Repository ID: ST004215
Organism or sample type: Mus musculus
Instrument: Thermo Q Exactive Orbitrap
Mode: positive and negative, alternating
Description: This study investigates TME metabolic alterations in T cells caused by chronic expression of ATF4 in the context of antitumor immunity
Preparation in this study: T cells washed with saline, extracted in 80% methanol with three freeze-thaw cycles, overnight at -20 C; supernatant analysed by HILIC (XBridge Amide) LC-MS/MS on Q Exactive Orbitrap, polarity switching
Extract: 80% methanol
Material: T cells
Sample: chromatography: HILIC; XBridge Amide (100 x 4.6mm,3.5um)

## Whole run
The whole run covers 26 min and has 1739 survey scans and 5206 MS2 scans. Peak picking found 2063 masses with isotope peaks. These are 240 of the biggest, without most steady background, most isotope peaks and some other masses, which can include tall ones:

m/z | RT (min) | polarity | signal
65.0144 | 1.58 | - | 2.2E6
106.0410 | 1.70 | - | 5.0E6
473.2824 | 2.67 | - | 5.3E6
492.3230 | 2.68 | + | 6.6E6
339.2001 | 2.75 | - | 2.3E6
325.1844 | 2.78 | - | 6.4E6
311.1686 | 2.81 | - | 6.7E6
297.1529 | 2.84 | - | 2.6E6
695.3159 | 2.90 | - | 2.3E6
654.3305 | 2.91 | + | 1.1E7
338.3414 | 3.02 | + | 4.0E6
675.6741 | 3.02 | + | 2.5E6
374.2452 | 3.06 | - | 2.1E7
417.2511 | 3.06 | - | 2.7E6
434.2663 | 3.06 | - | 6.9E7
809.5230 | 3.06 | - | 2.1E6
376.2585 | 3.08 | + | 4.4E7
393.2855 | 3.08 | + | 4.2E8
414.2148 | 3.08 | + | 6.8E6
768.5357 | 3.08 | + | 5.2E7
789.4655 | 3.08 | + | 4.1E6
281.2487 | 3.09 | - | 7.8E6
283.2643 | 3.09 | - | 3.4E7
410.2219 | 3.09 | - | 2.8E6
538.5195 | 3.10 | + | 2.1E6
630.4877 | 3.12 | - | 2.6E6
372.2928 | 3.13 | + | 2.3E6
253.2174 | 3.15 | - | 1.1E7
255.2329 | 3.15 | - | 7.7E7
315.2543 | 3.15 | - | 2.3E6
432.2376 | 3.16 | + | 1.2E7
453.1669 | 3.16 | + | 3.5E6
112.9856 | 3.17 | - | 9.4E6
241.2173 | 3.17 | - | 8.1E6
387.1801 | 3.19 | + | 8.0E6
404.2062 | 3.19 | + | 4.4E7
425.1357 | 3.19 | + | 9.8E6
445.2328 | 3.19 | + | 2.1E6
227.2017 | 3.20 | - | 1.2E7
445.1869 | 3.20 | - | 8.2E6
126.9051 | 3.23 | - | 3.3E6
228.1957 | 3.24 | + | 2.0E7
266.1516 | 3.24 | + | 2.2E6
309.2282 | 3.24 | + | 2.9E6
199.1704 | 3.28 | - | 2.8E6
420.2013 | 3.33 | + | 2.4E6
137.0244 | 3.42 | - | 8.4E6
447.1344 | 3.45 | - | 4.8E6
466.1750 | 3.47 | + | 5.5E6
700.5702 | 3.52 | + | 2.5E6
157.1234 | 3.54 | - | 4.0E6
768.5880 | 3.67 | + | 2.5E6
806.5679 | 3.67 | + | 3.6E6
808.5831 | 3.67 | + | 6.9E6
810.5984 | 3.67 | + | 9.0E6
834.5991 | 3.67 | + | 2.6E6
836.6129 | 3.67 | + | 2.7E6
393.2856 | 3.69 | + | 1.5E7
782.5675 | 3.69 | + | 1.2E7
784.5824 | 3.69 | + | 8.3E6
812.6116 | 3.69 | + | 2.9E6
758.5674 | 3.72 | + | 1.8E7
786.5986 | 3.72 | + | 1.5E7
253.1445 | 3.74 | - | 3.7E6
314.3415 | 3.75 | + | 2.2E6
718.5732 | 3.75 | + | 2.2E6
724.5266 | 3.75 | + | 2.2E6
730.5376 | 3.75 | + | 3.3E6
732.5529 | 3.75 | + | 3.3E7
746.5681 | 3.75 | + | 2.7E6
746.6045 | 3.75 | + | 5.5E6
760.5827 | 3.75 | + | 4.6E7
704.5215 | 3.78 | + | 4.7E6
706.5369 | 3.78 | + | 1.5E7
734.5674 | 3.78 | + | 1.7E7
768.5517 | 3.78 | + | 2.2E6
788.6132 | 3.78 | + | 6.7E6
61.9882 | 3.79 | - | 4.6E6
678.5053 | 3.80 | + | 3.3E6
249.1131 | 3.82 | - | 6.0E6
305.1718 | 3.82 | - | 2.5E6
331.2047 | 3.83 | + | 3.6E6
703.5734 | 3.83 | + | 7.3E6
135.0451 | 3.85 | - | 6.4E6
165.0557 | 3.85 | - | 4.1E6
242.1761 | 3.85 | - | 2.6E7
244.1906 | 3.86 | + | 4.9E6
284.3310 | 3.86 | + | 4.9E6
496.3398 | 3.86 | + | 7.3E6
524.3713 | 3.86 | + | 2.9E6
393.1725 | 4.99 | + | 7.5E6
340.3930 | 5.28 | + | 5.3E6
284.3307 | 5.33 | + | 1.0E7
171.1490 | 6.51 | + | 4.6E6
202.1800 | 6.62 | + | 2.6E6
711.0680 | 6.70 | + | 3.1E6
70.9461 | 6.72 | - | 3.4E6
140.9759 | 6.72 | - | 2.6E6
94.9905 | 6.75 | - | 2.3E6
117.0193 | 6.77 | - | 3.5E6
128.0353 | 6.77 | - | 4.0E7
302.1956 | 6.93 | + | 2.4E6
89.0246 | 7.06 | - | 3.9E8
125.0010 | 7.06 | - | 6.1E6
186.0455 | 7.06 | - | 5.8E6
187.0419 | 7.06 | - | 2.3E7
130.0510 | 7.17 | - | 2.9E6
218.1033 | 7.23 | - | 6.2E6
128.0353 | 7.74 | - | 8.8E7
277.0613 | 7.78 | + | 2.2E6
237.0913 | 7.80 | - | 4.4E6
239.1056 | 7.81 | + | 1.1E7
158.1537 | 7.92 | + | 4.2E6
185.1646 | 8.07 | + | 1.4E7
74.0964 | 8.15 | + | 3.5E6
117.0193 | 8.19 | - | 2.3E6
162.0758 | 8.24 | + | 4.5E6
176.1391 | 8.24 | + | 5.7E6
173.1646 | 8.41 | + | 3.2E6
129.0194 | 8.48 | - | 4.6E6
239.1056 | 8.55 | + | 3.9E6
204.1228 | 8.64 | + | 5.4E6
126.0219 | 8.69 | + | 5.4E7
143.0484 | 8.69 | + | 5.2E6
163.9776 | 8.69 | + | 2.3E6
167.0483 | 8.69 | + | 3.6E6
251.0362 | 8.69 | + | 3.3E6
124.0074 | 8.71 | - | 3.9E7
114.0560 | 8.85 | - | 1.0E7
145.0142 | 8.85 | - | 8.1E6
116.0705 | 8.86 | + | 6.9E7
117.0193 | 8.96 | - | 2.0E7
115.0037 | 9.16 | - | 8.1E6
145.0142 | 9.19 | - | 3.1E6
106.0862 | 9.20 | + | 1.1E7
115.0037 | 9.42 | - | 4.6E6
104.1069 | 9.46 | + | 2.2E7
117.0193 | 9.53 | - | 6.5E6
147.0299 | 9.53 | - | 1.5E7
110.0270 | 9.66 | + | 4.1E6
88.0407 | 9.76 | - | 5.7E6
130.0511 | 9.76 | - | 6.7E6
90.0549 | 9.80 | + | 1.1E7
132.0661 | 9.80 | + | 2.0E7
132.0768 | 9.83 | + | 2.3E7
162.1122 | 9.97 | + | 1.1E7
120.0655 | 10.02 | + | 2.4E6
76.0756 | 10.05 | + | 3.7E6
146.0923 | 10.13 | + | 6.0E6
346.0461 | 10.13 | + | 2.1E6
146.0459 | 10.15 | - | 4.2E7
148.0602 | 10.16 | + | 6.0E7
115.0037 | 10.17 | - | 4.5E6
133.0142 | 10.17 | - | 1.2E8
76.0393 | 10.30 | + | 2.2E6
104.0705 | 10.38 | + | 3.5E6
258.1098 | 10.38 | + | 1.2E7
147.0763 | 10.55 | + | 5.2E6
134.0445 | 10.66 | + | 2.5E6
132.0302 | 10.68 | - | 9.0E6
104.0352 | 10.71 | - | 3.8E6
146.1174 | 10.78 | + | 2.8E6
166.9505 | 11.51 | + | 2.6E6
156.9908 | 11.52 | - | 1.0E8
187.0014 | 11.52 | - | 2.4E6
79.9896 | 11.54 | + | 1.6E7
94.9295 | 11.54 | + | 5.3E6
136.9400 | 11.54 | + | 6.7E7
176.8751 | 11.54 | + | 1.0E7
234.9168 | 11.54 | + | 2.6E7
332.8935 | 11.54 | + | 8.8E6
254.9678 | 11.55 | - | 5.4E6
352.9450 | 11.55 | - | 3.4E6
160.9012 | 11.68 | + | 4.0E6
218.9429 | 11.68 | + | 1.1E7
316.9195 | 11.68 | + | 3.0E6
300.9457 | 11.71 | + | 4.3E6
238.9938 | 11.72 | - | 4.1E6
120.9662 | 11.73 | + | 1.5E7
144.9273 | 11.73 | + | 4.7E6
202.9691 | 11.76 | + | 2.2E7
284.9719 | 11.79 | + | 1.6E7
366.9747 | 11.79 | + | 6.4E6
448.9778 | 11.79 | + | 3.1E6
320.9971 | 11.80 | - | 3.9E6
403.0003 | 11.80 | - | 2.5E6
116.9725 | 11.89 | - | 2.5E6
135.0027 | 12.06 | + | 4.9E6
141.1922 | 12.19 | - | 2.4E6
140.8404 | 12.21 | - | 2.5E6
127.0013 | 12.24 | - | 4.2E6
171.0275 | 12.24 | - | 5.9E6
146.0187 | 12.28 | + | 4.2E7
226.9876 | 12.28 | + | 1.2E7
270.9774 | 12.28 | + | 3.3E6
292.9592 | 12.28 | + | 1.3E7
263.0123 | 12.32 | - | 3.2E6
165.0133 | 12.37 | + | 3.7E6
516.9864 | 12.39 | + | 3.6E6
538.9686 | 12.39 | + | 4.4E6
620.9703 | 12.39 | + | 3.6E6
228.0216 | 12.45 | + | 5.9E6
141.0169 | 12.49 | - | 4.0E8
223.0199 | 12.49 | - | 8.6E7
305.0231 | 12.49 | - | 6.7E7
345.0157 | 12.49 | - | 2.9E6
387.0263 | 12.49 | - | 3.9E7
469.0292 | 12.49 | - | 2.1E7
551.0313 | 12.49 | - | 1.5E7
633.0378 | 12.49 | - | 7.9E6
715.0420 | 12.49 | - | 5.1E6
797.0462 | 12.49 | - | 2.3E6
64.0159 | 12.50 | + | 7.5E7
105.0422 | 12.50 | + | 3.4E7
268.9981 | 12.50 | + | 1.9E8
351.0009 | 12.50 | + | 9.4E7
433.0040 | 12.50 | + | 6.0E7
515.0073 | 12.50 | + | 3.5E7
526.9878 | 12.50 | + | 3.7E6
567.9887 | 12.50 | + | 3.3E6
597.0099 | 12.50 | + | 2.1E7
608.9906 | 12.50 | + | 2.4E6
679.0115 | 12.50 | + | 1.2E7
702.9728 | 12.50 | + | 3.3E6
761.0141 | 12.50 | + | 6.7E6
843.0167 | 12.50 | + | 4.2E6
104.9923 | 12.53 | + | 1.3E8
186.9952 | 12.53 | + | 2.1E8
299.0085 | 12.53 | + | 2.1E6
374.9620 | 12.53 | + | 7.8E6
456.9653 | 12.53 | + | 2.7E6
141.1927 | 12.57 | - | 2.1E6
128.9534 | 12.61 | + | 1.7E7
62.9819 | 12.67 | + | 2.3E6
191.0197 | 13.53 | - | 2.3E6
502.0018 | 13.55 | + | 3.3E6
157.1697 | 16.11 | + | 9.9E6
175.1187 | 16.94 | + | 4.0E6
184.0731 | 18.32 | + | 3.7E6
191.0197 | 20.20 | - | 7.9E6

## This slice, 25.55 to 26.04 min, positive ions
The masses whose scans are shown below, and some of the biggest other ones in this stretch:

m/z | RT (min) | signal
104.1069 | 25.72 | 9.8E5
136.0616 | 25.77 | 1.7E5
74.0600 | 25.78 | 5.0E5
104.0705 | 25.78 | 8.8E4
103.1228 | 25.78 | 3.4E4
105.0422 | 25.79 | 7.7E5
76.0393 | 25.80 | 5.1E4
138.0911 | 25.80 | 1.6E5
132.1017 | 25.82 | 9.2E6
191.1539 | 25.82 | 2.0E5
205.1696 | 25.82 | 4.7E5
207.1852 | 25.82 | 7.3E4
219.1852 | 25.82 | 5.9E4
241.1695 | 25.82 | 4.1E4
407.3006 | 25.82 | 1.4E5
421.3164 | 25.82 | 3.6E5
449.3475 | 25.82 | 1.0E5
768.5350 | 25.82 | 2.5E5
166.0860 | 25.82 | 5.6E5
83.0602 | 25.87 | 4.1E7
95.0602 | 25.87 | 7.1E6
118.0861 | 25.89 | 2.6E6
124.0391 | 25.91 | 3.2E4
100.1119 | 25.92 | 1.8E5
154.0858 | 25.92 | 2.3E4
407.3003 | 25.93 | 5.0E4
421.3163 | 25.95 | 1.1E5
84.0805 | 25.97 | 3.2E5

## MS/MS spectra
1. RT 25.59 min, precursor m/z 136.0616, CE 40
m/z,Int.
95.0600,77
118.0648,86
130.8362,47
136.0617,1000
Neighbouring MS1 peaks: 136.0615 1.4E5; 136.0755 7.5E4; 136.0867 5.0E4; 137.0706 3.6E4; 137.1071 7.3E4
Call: Ion formula probably C5H6N5+. The spectrum may be mixed.

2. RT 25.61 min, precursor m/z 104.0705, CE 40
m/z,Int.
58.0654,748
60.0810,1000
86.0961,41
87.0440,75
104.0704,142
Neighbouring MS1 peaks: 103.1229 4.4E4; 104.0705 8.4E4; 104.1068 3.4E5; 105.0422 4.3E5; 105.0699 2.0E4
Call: C4H10NO2+; most likely C4H9NO2 as [M+H]+. No structure assigned. Estimated probability 0.86. The spectrum may be mixed.
Peaks: 58.0654 C3H8N+ (CH2O2 lost) | 60.0810 C3H10N+ (CO2 lost) | 87.0440 C4H7O2+ (NH3 lost) | 104.0704 C4H10NO2+ (precursor)
Structure candidates, most likely first: 2-aminobutyric acid, CCC(N)C(=O)O as [M+H]+: 0.14 | gamma-Aminobutyric acid, NCCCC(=O)O as [M+H]+: 0.03 | carboxy(trimethyl)azanium, C[N+](C)(C)C(=O)O as [M]+: 0.03 | other: 0.80

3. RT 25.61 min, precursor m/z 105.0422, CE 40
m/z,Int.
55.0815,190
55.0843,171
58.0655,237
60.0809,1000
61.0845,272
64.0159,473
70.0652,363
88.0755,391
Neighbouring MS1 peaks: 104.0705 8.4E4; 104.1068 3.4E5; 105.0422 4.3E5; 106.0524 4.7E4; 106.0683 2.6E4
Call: The ion is C4H6N2Na+. Another ion of the same compound would help confirm this.

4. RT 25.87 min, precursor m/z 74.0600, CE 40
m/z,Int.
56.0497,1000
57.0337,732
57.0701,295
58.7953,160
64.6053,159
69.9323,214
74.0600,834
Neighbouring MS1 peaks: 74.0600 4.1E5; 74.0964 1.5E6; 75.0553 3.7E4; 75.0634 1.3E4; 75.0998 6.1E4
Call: The ion is C3H8NO+. Estimated probability 1.00. The spectrum may be mixed.
Peaks: 56.0497 C3H6N+ (H2O lost) | 57.0337 C3H5O+ (NH3 lost) | 74.0600 C3H8NO+ (precursor)
Structure candidates for C3H7NO [M+H]+, most likely first: 2-aminoprop-2-en-1-ol, C=C(N)CO: 0.08 | Propanamide, CCC(N)=O: 0.07 | N-Methylacetamide, CNC(C)=O: 0.06 | Aminoacetone, CC(=O)CN: 0.05 | 3-aminoprop-2-en-1-ol, NC=CCO: 0.03 | other: 0.71

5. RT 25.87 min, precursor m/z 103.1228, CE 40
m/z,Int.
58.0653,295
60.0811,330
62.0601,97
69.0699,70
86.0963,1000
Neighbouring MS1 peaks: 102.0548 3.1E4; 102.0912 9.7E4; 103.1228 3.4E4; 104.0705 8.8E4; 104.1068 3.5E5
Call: [M+H]+ of C5H14N2, probably Cadaverine, NCCCCCN. Estimated probability 0.73. Class: Organonitrogen compounds.
Peaks: 58.0653 C3H8N+ (C2H7N lost) | 60.0811 C3H10N+ (C2H5N lost) | 86.0963 C5H12N+ (NH3 lost)
Structure candidates for C5H14N2 [M+H]+, most likely first: Cadaverine, NCCCCCN: 0.73 | other: 0.27

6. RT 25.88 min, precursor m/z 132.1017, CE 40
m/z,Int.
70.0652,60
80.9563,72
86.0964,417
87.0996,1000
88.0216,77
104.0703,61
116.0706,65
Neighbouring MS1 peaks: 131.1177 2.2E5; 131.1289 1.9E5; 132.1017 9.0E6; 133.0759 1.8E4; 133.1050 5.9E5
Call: C6H14NO2+; most likely C6H13NO2 as [M+H]+. No structure assigned. Some main peaks are unassigned, so the spectrum may be mixed.

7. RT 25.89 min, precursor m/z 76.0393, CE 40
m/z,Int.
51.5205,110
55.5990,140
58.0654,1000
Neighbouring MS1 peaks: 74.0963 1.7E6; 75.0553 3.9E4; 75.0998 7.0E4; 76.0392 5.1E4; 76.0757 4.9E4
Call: Ion formula probably C2H6NO2+. This scan alone may not settle the call. Some main peaks are unassigned, so the spectrum may be mixed.

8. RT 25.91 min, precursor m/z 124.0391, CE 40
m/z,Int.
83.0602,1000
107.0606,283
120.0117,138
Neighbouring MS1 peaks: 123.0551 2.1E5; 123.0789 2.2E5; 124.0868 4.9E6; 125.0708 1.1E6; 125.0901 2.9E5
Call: Ion formula probably C6H6NO2+. The spectrum may be mixed.

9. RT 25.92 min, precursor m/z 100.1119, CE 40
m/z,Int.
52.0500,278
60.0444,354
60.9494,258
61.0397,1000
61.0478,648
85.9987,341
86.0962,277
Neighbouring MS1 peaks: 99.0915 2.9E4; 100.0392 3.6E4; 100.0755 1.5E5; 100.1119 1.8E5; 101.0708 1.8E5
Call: Ion formula probably C6H14N+. Possibly formed in the source. Some main peaks are unassigned, so the spectrum may be mixed. The spectrum may be mixed.

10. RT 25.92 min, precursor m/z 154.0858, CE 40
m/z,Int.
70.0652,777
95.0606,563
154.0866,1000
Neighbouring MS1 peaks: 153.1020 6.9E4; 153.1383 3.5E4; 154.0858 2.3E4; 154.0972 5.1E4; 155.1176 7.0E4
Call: The ion is C8H12NO2+. This scan alone may not settle the call. Estimated probability 0.96. The spectrum may be mixed.
Peaks: 70.0652 C4H8N+ (C4H4O2 lost) | 154.0866 C8H12NO2+ (precursor)
Structure candidates for C8H11NO2 [M+H]+, most likely first: 4-Deoxypyridoxine, Cc1ncc(CO)c(C)c1O: 0.40 | 1-ethenyl-3-hydroxy-2-methyl-2,3-dihydropyridin-4-one, C=CN1C=CC(=O)C(O)C1C: 0.03 | other: 0.57

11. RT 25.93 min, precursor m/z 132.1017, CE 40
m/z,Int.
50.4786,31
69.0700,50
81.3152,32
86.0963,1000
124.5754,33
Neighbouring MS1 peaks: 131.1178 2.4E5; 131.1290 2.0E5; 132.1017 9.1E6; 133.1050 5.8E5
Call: C6H14NO2+; most likely C6H13NO2 as [M+H]+. No structure assigned. Estimated probability 0.78. Class: Carboxylic acids and derivatives.
Peaks: 69.0700 C5H9+ (CH5NO2 lost) | 86.0963 C5H12N+ (CH2O2 lost)
Structure candidates for C6H13NO2 [M+H]+, most likely first: Leucine, CC(C)CC(N)C(=O)O: 0.36 | Isoleucine, CCC(C)C(N)C(=O)O: 0.08 | other: 0.56

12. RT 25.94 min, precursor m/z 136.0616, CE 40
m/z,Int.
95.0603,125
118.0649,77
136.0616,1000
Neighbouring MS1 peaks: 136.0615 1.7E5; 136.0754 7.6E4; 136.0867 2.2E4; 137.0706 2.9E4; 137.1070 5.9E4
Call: Ion formula probably C5H6N5+. This scan alone may not settle the call.

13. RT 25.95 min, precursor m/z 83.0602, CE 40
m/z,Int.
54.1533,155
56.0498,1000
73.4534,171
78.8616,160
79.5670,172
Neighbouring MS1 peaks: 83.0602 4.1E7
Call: C4H7N2+; most likely C4H6N2 as [M+H]+. No structure assigned. This scan alone may not settle the call. Estimated probability 0.73.
Peaks: 56.0498 C3H6N+ (HCN lost)
Structure candidates for C4H6N2 [M+H]+, most likely first: Fomepizole, Cc1cn[nH]c1: 0.34 | 1-Methylimidazole, Cn1ccnc1: 0.10 | 4-methylimidazole, Cc1cnc[nH]1: 0.04 | other: 0.52

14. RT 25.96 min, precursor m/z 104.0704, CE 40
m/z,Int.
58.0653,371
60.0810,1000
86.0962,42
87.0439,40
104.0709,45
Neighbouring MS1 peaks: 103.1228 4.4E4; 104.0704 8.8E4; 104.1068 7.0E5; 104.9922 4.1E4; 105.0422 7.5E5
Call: C4H10NO2+; most likely C4H9NO2 as [M+H]+. No structure assigned. Estimated probability 0.87. The spectrum may be mixed.
Peaks: 58.0653 C3H8N+ (CH2O2 lost) | 60.0810 C3H10N+ (CO2 lost) | 104.0709 C4H10NO2+ (precursor)
Structure candidates, most likely first: 2-aminobutyric acid, CCC(N)C(=O)O as [M+H]+: 0.14 | gamma-Aminobutyric acid, NCCCC(=O)O as [M+H]+: 0.03 | carboxy(trimethyl)azanium, C[N+](C)(C)C(=O)O as [M]+: 0.03 | other: 0.80

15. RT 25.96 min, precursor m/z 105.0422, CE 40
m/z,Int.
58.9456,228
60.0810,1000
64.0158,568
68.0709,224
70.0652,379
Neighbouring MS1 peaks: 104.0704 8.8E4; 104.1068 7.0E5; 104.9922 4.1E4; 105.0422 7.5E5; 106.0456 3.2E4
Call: The ion is C4H6N2Na+. Another ion of the same compound would help confirm this.

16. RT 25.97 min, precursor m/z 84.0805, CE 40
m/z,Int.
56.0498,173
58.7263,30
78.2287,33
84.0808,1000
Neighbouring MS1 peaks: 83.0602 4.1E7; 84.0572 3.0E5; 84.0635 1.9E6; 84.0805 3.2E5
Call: C5H10N+; most likely C5H9N as [M+H]+. No structure assigned. This scan alone may not settle the call. Estimated probability 0.73. The spectrum may be mixed.
Peaks: 56.0498 C3H6N+ (C2H4 lost) | 84.0808 C5H10N+ (precursor)
Structure candidates for C5H9N [M+H]+, most likely first: Pentanenitrile, CCCCC#N: 0.31 | 2-Methylbutyronitrile, CCC(C)C#N: 0.04 | other: 0.65

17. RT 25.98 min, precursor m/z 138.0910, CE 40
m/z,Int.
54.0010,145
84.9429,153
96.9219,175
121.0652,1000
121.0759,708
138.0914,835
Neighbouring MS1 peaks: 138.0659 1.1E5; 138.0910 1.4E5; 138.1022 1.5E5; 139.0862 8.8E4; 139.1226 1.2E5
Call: The ion is C8H12NO+. The spectrum may be mixed.

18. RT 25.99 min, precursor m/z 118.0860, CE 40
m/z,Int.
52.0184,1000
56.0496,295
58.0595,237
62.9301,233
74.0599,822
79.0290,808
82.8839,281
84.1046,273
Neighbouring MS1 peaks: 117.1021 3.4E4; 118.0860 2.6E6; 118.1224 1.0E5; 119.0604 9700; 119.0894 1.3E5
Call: The ion is C5H12NO2+. This scan alone may not settle the call. Estimated probability 0.98.
Peaks: 52.0184 C3H2N+ | 56.0496 C3H6N+ (C2H6O2 lost) | 74.0599 C3H8NO+ (C2H4O lost)

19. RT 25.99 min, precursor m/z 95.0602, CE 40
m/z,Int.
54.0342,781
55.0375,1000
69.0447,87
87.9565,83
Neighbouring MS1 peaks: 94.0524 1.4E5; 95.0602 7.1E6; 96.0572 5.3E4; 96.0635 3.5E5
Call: The ion is C5H7N2+. Some main peaks are unassigned, so the spectrum may be mixed.

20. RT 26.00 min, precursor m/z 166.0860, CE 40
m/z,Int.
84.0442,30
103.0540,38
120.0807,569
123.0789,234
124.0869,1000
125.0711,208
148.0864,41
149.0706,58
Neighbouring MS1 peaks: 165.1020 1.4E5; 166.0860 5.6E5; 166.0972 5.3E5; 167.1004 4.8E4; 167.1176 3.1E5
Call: [M+H]+ of C9H11NO2, probably Phenylalanine, NC(Cc1ccccc1)C(=O)O.

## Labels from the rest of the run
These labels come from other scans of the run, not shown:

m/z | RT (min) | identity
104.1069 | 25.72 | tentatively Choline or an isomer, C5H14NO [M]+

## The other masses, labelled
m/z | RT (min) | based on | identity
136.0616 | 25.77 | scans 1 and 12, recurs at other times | tentatively C5H6N5+ (the spectrum may be mixed) (perhaps background, or a peak's tail)
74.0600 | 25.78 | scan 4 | C3H8NO+ (the spectrum may be mixed)
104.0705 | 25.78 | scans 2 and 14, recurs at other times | probably C4H9NO2 [M+H]+ (the spectrum may be mixed) (perhaps background, or a peak's tail)
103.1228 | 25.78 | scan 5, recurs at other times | likely Cadaverine, C5H14N2 [M+H]+ (perhaps background, or a peak's tail)
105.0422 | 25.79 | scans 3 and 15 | probably C4H6N2Na+
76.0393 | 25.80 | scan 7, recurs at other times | tentatively C2H6NO2+ (the spectrum may be mixed) (perhaps background, or a peak's tail)
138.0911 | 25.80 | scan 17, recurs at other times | probably C8H12NO+ (the spectrum may be mixed) (perhaps background, or a peak's tail)
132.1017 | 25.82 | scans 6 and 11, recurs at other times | probably C6H13NO2 [M+H]+ (the spectrum may be mixed) (perhaps background, or a peak's tail)
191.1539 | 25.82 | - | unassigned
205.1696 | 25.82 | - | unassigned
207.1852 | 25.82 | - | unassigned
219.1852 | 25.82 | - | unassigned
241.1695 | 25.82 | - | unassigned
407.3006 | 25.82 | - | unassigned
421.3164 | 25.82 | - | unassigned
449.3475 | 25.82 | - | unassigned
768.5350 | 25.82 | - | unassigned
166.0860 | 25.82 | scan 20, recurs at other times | likely Phenylalanine, C9H11NO2 [M+H]+ (perhaps background, or a peak's tail)
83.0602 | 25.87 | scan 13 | probably C4H6N2 [M+H]+
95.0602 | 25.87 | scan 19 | probably C5H7N2+ (the spectrum may be mixed)
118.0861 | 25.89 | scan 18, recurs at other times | probably C5H12NO2+ (perhaps background, or a peak's tail)
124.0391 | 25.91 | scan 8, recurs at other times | tentatively C6H6NO2+ (the spectrum may be mixed) (perhaps background, or a peak's tail)
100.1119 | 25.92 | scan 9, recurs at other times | tentatively C6H14N+ (the spectrum may be mixed) (perhaps background, or a peak's tail)
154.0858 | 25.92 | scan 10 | probably C8H12NO2+ (the spectrum may be mixed)
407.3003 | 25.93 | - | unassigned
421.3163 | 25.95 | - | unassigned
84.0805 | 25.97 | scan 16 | probably C5H9N [M+H]+ (the spectrum may be mixed)